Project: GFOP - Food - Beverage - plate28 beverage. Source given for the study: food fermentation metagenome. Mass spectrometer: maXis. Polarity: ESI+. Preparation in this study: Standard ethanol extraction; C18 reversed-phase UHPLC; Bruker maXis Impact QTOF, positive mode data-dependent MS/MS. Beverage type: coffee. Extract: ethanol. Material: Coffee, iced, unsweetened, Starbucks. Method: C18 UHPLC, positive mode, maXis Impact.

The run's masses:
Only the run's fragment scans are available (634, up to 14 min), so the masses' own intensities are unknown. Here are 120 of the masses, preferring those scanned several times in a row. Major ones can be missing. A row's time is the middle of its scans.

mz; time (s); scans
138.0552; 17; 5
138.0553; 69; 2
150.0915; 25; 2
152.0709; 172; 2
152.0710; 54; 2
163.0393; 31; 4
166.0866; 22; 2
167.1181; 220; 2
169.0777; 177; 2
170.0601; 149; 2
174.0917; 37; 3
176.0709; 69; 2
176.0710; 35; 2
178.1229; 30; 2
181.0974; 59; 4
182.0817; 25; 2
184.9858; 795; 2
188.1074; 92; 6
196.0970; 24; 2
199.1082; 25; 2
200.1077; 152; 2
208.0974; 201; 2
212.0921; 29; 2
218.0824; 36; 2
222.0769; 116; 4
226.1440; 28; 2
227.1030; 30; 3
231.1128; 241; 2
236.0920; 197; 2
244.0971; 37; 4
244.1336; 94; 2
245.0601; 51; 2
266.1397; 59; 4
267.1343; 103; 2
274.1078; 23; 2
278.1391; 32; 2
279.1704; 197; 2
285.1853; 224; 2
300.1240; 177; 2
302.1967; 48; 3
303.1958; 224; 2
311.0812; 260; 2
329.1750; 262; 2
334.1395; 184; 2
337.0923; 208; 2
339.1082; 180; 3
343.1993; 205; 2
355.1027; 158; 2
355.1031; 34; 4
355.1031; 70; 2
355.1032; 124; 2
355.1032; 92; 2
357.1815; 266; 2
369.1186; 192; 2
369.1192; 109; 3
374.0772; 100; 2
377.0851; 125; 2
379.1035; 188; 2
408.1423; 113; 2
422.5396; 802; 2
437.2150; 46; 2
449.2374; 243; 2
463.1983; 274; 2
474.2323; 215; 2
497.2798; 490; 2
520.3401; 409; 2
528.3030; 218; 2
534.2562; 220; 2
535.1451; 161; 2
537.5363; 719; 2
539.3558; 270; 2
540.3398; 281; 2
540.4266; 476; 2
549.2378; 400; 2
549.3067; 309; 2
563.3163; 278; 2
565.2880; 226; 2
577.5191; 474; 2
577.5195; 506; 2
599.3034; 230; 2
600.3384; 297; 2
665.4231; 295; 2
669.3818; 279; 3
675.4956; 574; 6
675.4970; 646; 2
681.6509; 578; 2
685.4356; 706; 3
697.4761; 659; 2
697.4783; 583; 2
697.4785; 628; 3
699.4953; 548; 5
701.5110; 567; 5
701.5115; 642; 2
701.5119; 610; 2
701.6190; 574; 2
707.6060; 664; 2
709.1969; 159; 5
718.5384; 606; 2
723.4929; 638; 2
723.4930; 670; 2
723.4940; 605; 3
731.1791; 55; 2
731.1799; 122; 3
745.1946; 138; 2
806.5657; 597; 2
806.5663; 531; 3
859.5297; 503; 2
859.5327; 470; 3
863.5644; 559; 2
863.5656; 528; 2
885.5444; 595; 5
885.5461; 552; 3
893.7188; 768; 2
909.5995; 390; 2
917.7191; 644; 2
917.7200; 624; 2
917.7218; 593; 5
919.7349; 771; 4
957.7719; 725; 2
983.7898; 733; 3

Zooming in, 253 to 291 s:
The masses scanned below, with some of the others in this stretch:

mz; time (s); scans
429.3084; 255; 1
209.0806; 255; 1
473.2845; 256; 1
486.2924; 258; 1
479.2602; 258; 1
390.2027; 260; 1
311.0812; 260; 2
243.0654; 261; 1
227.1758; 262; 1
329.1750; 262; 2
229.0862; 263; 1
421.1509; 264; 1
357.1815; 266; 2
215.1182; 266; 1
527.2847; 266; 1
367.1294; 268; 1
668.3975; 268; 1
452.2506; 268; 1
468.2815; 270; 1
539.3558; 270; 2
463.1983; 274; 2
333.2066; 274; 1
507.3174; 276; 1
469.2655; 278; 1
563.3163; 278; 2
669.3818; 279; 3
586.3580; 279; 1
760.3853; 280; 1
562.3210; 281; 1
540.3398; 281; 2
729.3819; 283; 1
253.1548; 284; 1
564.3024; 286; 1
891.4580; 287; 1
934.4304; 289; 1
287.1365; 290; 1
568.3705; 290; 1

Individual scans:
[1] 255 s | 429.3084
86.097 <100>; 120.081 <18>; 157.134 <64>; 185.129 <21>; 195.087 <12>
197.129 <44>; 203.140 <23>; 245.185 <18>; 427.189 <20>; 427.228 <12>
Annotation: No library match. Formula candidates: C21H41N4O5+ 0.15. Small ions: 157.134 C8H17N2O+, 120.081 C8H10N+, 86.097 C5H12N+.

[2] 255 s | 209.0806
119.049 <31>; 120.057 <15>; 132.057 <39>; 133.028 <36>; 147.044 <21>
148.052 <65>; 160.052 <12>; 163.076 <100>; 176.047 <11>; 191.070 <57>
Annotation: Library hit: 3,4-Dimethoxycinnamic acid; C11H12O4; [M+H]+; C(=O)(O)C=Cc1ccc(OC)c(OC)c1.
Peak assignments: m/z 119.049 C8H7O+ (loss of C3H6O3); m/z 120.057 C8H8O+•; m/z 132.057 C9H8O+•; m/z 133.028 C8H5O2+ (loss of C3H8O2); m/z 147.044 C9H7O2+ coumaroyl acylium; m/z 148.052 C9H8O2+•; m/z 160.052 C10H8O2+•; m/z 163.076 C10H11O2+ (loss of CH2O2); m/z 176.047 C10H8O3+•; m/z 191.070 C11H11O3+ (loss of H2O)

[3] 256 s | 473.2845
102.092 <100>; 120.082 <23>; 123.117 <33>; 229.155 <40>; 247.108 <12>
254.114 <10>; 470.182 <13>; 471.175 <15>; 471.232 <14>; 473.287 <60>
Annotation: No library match. No confident formula. Small ions: 123.117 C9H15+.

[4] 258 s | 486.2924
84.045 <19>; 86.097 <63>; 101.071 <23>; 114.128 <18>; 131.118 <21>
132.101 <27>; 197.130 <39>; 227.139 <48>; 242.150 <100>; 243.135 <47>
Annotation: Ion C22H40N5O7+, likely [M+H]+ of C22H39N5O7; structure open. Estimated probability 0.93. Class: Carboxylic acids and derivatives.
Peak assignments: m/z 84.045 C4H6NO+; m/z 86.097 C5H12N+; m/z 101.071 C4H9N2O+; m/z 114.128 C7H16N+; m/z 131.118 C6H15N2O+; m/z 132.101 C6H14NO2+; m/z 227.139 C11H19N2O3+; m/z 242.150 C11H20N3O3+; m/z 243.135 C11H19N2O4+

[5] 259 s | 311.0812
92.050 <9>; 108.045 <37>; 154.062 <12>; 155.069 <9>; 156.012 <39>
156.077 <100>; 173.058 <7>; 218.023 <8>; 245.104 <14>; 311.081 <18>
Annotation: [M+H]+ of C12H14N4O4S, probably Sulfadimethoxine, COc1cc(NS(=O)(=O)c2ccc(N)cc2)nc(OC)n1. Estimated probability 0.79.
Candidates for C12H14N4O4S [M+H]+, with the chance of each: 79% Sulfadimethoxine, COc1cc(NS(=O)(=O)c2ccc(N)cc2)nc(OC)n1; 9% sulphamoprine, COc1cc(OC)nc(NS(=O)(=O)c2ccc(N)cc2)n1; 5% Sulfadoxine, COc1ncnc(NS(=O)(=O)c2ccc(N)cc2)c1OC; 7% none of these
Peak assignments: m/z 92.050 C6H6N+ (piece *c1ccc(N)cc1); m/z 108.045 C6H6NO+; m/z 154.062 C6H8N3O2+ (piece *Nc1cc(OC)nc(OC)n1); m/z 156.012 C6H6NO2S+ (piece *S(=O)(=O)c1ccc(N)cc1); m/z 156.077 C6H10N3O2+ (piece *Nc1cc(OC)nc(OC)n1); m/z 218.023 C6H8N3O4S+ (piece *S(=O)(=O)Nc1cc(OC)nc(OC)n1); m/z 245.104 C12H13N4O2+ (loss of H2O2S); m/z 311.081 precursor

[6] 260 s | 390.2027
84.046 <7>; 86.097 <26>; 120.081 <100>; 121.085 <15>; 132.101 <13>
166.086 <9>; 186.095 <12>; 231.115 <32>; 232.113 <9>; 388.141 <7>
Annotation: Ion C20H28N3O5+, likely [M+H]+ of C20H27N3O5; structure open. Estimated probability 0.79.
Peak assignments: m/z 86.097 C5H12N+; m/z 120.081 C8H10N+; m/z 132.101 C6H14NO2+; m/z 166.086 C9H12NO2+; m/z 232.113 C17H14N+

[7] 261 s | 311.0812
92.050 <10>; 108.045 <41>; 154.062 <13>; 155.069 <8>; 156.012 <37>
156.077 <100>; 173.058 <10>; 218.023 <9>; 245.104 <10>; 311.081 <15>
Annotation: [M+H]+ of C12H14N4O4S, probably Sulfadimethoxine, COc1cc(NS(=O)(=O)c2ccc(N)cc2)nc(OC)n1. Estimated probability 0.79.
Candidates for C12H14N4O4S [M+H]+, with the chance of each: 79% Sulfadimethoxine, COc1cc(NS(=O)(=O)c2ccc(N)cc2)nc(OC)n1; 9% sulphamoprine, COc1cc(OC)nc(NS(=O)(=O)c2ccc(N)cc2)n1; 5% Sulfadoxine, COc1ncnc(NS(=O)(=O)c2ccc(N)cc2)c1OC; 7% none of these
Peak assignments: m/z 92.050 C6H6N+ (piece *c1ccc(N)cc1); m/z 108.045 C6H6NO+; m/z 154.062 C6H8N3O2+ (piece *Nc1cc(OC)nc(OC)n1); m/z 156.012 C6H6NO2S+ (piece *S(=O)(=O)c1ccc(N)cc1); m/z 156.077 C6H10N3O2+ (piece *Nc1cc(OC)nc(OC)n1); m/z 218.023 C6H8N3O4S+ (piece *S(=O)(=O)Nc1cc(OC)nc(OC)n1); m/z 245.104 C12H13N4O2+ (loss of H2O2S); m/z 311.081 precursor

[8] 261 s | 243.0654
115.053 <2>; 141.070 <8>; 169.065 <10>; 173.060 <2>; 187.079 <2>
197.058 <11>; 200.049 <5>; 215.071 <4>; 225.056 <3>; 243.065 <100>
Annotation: Ion C14H11O4+, likely [M+H]+ of C14H10O4; structure open.

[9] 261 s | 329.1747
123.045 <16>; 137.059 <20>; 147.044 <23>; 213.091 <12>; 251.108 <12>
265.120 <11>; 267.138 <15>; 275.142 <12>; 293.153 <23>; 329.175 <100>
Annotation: The ion is C20H25O4+. Estimated probability 0.99.
Peak assignments: m/z 123.045 C7H7O2+; m/z 137.059 C8H9O2+; m/z 147.044 C9H7O2+; m/z 213.091 C14H13O2+; m/z 251.108 C17H15O2+; m/z 267.138 C18H19O2+ (loss of C2H6O2); m/z 275.142 C20H19O+ (loss of 3 H2O); m/z 293.153 C20H21O2+ (loss of 2 H2O); m/z 329.175 precursor

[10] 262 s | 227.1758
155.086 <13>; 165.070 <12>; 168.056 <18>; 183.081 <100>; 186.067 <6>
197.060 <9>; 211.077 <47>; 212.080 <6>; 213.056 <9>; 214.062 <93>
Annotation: Best ion formula, uncertain: C12H23N2O2+. Much of the strong signal is not assigned to this ion.

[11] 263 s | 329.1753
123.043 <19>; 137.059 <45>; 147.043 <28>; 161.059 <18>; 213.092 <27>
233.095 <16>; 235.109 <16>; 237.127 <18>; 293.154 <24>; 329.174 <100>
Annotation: Ion C20H25O4+, likely [M+H]+ of C20H24O4; structure open. Estimated probability 0.82.
Peak assignments: m/z 123.043 C7H7O2+; m/z 137.059 C8H9O2+; m/z 147.043 C9H7O2+; m/z 213.092 C14H13O2+; m/z 233.095 C17H13O+; m/z 237.127 C17H17O+ (loss of C3H8O3); m/z 293.154 C20H21O2+ (loss of 2 H2O); m/z 329.174 precursor

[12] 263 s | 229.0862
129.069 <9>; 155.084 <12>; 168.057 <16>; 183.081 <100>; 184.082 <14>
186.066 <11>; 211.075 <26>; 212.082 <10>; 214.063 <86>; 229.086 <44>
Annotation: Best ion formula, uncertain: C14H13O3+. This spectrum alone may not be enough to confirm it. Estimated probability 0.66.
Candidates for C14H12O3 [M+H]+, with the chance of each: 17% Pannarol, Cc1cc(O)c2c(c1)oc1cc(O)cc(C)c12; 4% 3,7-dimethyldibenzofuran-1,9-diol, Cc1cc(O)c2c(c1)oc1cc(C)cc(O)c12; 3% 3,7-dihydroxy-1,9-dimethyldibenzofuran, Cc1cc(O)cc2oc3cc(O)cc(C)c3c12; 3% 9-methylfluorene-2,7,9-triol, CC1(O)c2cc(O)ccc2-c2ccc(O)cc21; 73% none of these
Peak assignments: m/z 129.069 C10H9+; m/z 168.057 C12H8O+•; m/z 183.081 C13H11O+ (loss of CH2O2); m/z 211.075 C14H11O2+ (loss of H2O); m/z 214.063 C13H10O3+•; m/z 229.086 precursor

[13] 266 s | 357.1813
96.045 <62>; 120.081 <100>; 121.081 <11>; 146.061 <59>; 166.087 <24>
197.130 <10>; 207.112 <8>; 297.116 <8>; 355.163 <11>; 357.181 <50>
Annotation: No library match. No confident formula. Small ions: 120.081 C8H10N+.

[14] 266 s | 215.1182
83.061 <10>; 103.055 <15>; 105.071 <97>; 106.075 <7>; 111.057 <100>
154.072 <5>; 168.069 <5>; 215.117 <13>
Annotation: Best ion formula, uncertain: C13H15N2O+. This spectrum alone may not be enough to confirm it. Estimated probability 0.79.
Peak assignments: m/z 83.061 C4H7N2+; m/z 103.055 C8H7+; m/z 105.071 C8H9+; m/z 215.117 precursor

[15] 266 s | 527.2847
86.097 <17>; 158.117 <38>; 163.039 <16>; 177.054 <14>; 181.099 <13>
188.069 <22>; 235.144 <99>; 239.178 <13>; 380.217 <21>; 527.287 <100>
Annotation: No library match. No confident formula. Small ions: 86.097 C5H12N+.

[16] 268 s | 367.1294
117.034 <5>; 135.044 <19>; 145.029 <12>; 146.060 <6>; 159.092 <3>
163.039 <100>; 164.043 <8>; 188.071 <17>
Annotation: Neutral formula C20H18N2O5 ([M+H]+); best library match N-Caffeoyltryptophan, SMILES O=C(C=Cc1ccc(O)c(O)c1)NC(Cc1c[nH]c2ccccc12)C(=O)O.
Peak assignments: m/z 117.034 C8H5O+; m/z 135.044 C8H7O2+ (piece *C=Cc1ccc(O)c(O)c1); m/z 145.029 C9H5O2+; m/z 146.060 C9H8NO+; m/z 159.092 C10H11N2+ tryptophan immonium; m/z 163.039 C9H7O3+ caffeoyl acylium; m/z 188.071 C11H10NO2+ (piece *C(Cc1c[nH]c2ccccc12)C(=O)O)

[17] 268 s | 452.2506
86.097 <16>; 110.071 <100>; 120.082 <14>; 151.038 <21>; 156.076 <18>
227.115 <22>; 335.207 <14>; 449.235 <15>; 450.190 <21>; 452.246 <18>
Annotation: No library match. No confident formula. Small ions: 156.076 C6H10N3O2+, 110.071 C5H8N3+, 86.097 C5H12N+.

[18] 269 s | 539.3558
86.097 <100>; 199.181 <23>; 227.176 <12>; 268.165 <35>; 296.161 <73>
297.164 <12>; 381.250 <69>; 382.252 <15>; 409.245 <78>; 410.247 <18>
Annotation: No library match. No confident formula. Small ions: 86.097 C5H12N+.

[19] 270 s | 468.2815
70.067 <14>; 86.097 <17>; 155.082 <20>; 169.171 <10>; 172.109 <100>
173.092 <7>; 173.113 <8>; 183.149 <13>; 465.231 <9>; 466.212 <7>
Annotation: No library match. No confident formula. Small ions: 173.092 C7H13N2O3+, 169.171 C10H21N2+, 155.082 C7H11N2O2+, 86.097 C5H12N+.

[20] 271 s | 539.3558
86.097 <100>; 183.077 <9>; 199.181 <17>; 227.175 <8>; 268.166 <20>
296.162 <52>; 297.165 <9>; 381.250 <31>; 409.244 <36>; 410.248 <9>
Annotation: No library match. No confident formula. Small ions: 86.097 C5H12N+.

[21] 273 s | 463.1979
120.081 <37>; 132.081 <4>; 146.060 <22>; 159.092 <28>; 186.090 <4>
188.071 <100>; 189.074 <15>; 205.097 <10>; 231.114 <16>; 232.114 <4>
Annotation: The ion is C25H27N4O5+. Estimated probability 0.96.
Peak assignments: m/z 120.081 C8H10N+; m/z 146.060 C9H8NO+; m/z 159.092 C10H11N2+; m/z 188.071 C11H10NO2+; m/z 205.097 C11H13N2O2+; m/z 231.114 C13H15N2O2+

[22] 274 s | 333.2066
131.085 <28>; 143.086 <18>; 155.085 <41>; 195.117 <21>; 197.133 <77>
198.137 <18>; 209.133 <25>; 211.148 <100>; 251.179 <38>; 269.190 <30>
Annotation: Ion C20H29O4+, likely [M+H]+ of C20H28O4; structure open. Estimated probability 0.95.
Candidates for C20H28O4 [M+H]+, with the chance of each: 15% CC(C)(O)c1ccc2c(c1)C(O)CC1C(C)(C(=O)O)CCCC21C; 7% CC(C)(O)c1ccc2c(c1)CCC1C(C)(C(=O)O)CCC(O)C21C; 4% 1beta,7beta-Dihydroxydehydroabietic acid, CC(C)c1ccc2c(c1)C(O)CC1C(C)(C(=O)O)CCC(O)C21C; 74% none of these
Peak assignments: m/z 131.085 C10H11+; m/z 143.086 C11H11+; m/z 155.085 C12H11+; m/z 197.133 C15H17+; m/z 211.148 C16H19+; m/z 251.179 C19H23+; m/z 269.190 C19H25O+ (loss of CH2O2 + H2O)

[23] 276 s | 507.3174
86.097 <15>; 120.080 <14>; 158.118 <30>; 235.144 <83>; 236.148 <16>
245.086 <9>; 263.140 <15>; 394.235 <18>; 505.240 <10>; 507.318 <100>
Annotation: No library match. No confident formula. Small ions: 158.118 C8H16NO2+.

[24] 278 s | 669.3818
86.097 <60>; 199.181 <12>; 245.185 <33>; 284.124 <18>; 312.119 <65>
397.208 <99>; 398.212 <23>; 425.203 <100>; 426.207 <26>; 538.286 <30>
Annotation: Ion C31H53N6O10+, likely [M+H]+ of C31H52N6O10; structure open. Estimated probability 0.78.
Peak assignments: m/z 86.097 C5H12N+; m/z 199.181 C11H23N2O+; m/z 284.124 C12H18N3O5+; m/z 312.119 C13H18N3O6+; m/z 425.203 C19H29N4O7+; m/z 538.286 C25H40N5O8+

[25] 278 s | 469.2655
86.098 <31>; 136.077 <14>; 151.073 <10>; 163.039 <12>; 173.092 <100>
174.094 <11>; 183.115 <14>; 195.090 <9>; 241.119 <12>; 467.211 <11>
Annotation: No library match. No confident formula. Small ions: 173.092 C7H13N2O3+.

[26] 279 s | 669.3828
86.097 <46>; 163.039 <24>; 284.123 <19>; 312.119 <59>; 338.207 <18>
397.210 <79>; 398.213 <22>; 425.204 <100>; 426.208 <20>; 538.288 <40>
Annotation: Ion C31H53N6O10+, likely [M+H]+ of C31H52N6O10; structure open. Estimated probability 0.75.
Peak assignments: m/z 86.097 C5H12N+; m/z 163.039 C9H7O3+; m/z 312.119 C13H18N3O6+; m/z 425.204 C19H29N4O7+; m/z 538.288 C25H40N5O8+

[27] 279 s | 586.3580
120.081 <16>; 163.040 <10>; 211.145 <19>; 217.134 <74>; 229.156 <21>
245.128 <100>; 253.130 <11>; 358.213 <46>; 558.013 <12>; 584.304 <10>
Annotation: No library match. No confident formula. Small ions: 120.081 C8H10N+.

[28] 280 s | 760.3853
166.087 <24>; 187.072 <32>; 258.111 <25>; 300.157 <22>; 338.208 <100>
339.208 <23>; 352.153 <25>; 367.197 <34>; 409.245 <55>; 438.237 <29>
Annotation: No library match. No confident formula. Small ions: 166.087 C9H12NO2+.

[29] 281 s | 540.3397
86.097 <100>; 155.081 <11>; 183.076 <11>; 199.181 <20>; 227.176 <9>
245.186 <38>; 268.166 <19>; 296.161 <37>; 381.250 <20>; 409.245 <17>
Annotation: Ion C26H46N5O7+, likely [M+H]+ of C26H45N5O7; structure open. Estimated probability 0.90. Class: Polypeptides.
Peak assignments: m/z 86.097 C5H12N+; m/z 155.081 C7H11N2O2+; m/z 183.076 C8H11N2O3+; m/z 199.181 C11H23N2O+; m/z 227.176 C12H23N2O2+; m/z 245.186 C12H25N2O3+; m/z 268.166 C13H22N3O3+; m/z 296.161 C14H22N3O4+; m/z 381.250 C19H33N4O4+; m/z 409.245 C20H33N4O5+

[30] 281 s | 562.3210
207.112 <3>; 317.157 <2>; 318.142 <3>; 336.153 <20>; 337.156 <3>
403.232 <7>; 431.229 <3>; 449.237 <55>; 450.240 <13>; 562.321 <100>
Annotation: Comes out with scan 29, and the two masses fit one molecule, C26H45N5O7, as [M+H]+ there and [M+Na]+ here. That would make the ion C26H45N5NaO7+.
Peak assignments: m/z 317.157 C13H26NaO7+; m/z 403.232 C19H32N4NaO4+; m/z 449.237 C20H34N4NaO6+

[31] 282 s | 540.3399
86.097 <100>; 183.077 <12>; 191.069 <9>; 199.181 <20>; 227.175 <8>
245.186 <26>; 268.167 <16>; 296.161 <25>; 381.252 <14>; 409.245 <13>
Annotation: Ion C26H46N5O7+, likely [M+H]+ of C26H45N5O7; structure open. Estimated probability 0.89. Class: Polypeptides.
Peak assignments: m/z 86.097 C5H12N+; m/z 183.077 C8H11N2O3+; m/z 199.181 C11H23N2O+; m/z 227.175 C12H23N2O2+; m/z 245.186 C12H25N2O3+; m/z 268.167 C13H22N3O3+; m/z 296.161 C14H22N3O4+; m/z 409.245 C20H33N4O5+

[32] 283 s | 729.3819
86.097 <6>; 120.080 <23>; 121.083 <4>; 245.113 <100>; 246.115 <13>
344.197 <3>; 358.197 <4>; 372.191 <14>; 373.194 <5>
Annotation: Best ion formula, uncertain: C36H53N6O10+. Estimated probability 0.75. Class: Polypeptides.
Peak assignments: m/z 86.097 C5H12N+; m/z 120.080 C8H10N+; m/z 245.113 C10H17N2O5+; m/z 358.197 C16H28N3O6+; m/z 372.191 C20H26N3O4+

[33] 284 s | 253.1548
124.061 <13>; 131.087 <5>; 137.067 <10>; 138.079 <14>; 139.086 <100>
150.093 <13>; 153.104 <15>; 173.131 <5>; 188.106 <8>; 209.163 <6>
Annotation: Best ion formula, uncertain: C13H21N2O3+. Estimated probability 0.61.
Peak assignments: m/z 138.079 C7H10N2O+•; m/z 139.086 C7H11N2O+; m/z 188.106 C12H14NO+

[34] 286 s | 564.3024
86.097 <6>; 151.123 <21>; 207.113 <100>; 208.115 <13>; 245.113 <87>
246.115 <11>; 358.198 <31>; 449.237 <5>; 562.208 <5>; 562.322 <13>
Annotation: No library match. No confident formula. Small ions: 151.123 C9H15N2+, 86.097 C5H12N+.

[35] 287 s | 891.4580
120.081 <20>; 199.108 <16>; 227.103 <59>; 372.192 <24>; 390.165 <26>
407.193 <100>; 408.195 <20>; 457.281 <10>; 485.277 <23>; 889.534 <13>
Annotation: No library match. No confident formula. Small ions: 120.081 C8H10N+.

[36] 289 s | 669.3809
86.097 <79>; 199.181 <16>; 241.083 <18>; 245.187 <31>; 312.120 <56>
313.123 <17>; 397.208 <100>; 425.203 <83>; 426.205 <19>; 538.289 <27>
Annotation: Ion C31H53N6O10+, likely [M+H]+ of C31H52N6O10; structure open. Estimated probability 0.76.
Peak assignments: m/z 86.097 C5H12N+; m/z 199.181 C11H23N2O+; m/z 245.187 C12H25N2O3+; m/z 312.120 C13H18N3O6+; m/z 425.203 C19H29N4O7+; m/z 538.289 C25H40N5O8+

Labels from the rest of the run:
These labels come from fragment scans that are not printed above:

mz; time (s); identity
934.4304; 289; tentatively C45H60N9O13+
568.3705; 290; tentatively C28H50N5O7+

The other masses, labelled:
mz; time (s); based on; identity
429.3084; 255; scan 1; unassigned
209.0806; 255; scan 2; putatively 3,4-Dimethoxycinnamic acid, C11H12O4 [M+H]+
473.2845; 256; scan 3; unassigned
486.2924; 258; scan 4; probably C22H39N5O7 [M+H]+
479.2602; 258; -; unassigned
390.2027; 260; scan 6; probably C20H27N3O5 [M+H]+
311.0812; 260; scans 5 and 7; likely Sulfadimethoxine, C12H14N4O4S [M+H]+, often an added standard
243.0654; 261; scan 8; probably C14H10O4 [M+H]+
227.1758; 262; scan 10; tentatively C12H23N2O2+ (the spectrum may be mixed)
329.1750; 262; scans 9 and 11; probably C20H24O4 [M+H]+
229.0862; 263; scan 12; tentatively C14H13O3+
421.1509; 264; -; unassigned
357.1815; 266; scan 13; unassigned
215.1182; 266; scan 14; tentatively C13H15N2O+
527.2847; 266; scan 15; unassigned
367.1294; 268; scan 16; putatively N-Caffeoyltryptophan, C20H18N2O5 [M+H]+
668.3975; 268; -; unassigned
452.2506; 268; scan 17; unassigned
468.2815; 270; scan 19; unassigned
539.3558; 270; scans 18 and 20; unassigned
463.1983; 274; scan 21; C25H27N4O5+
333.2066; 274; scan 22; probably C20H28O4 [M+H]+
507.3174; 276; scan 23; unassigned
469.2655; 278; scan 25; unassigned
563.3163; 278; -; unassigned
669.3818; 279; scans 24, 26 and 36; probably C31H52N6O10 [M+H]+
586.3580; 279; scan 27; unassigned
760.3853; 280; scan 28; unassigned
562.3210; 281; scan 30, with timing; probably [M+Na]+ of the molecule that gives 540.3398 (C26H45N5O7)
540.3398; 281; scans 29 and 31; probably C26H45N5O7 [M+H]+
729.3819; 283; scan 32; tentatively C36H53N6O10+
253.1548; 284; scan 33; tentatively C13H21N2O3+
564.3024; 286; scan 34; unassigned
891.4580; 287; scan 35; unassigned
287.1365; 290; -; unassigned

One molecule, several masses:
- At 281 s, 2 masses probably come from one molecule, C26H45N5O7: 540.3398 [M+H]+ and 562.3210 [M+Na]+.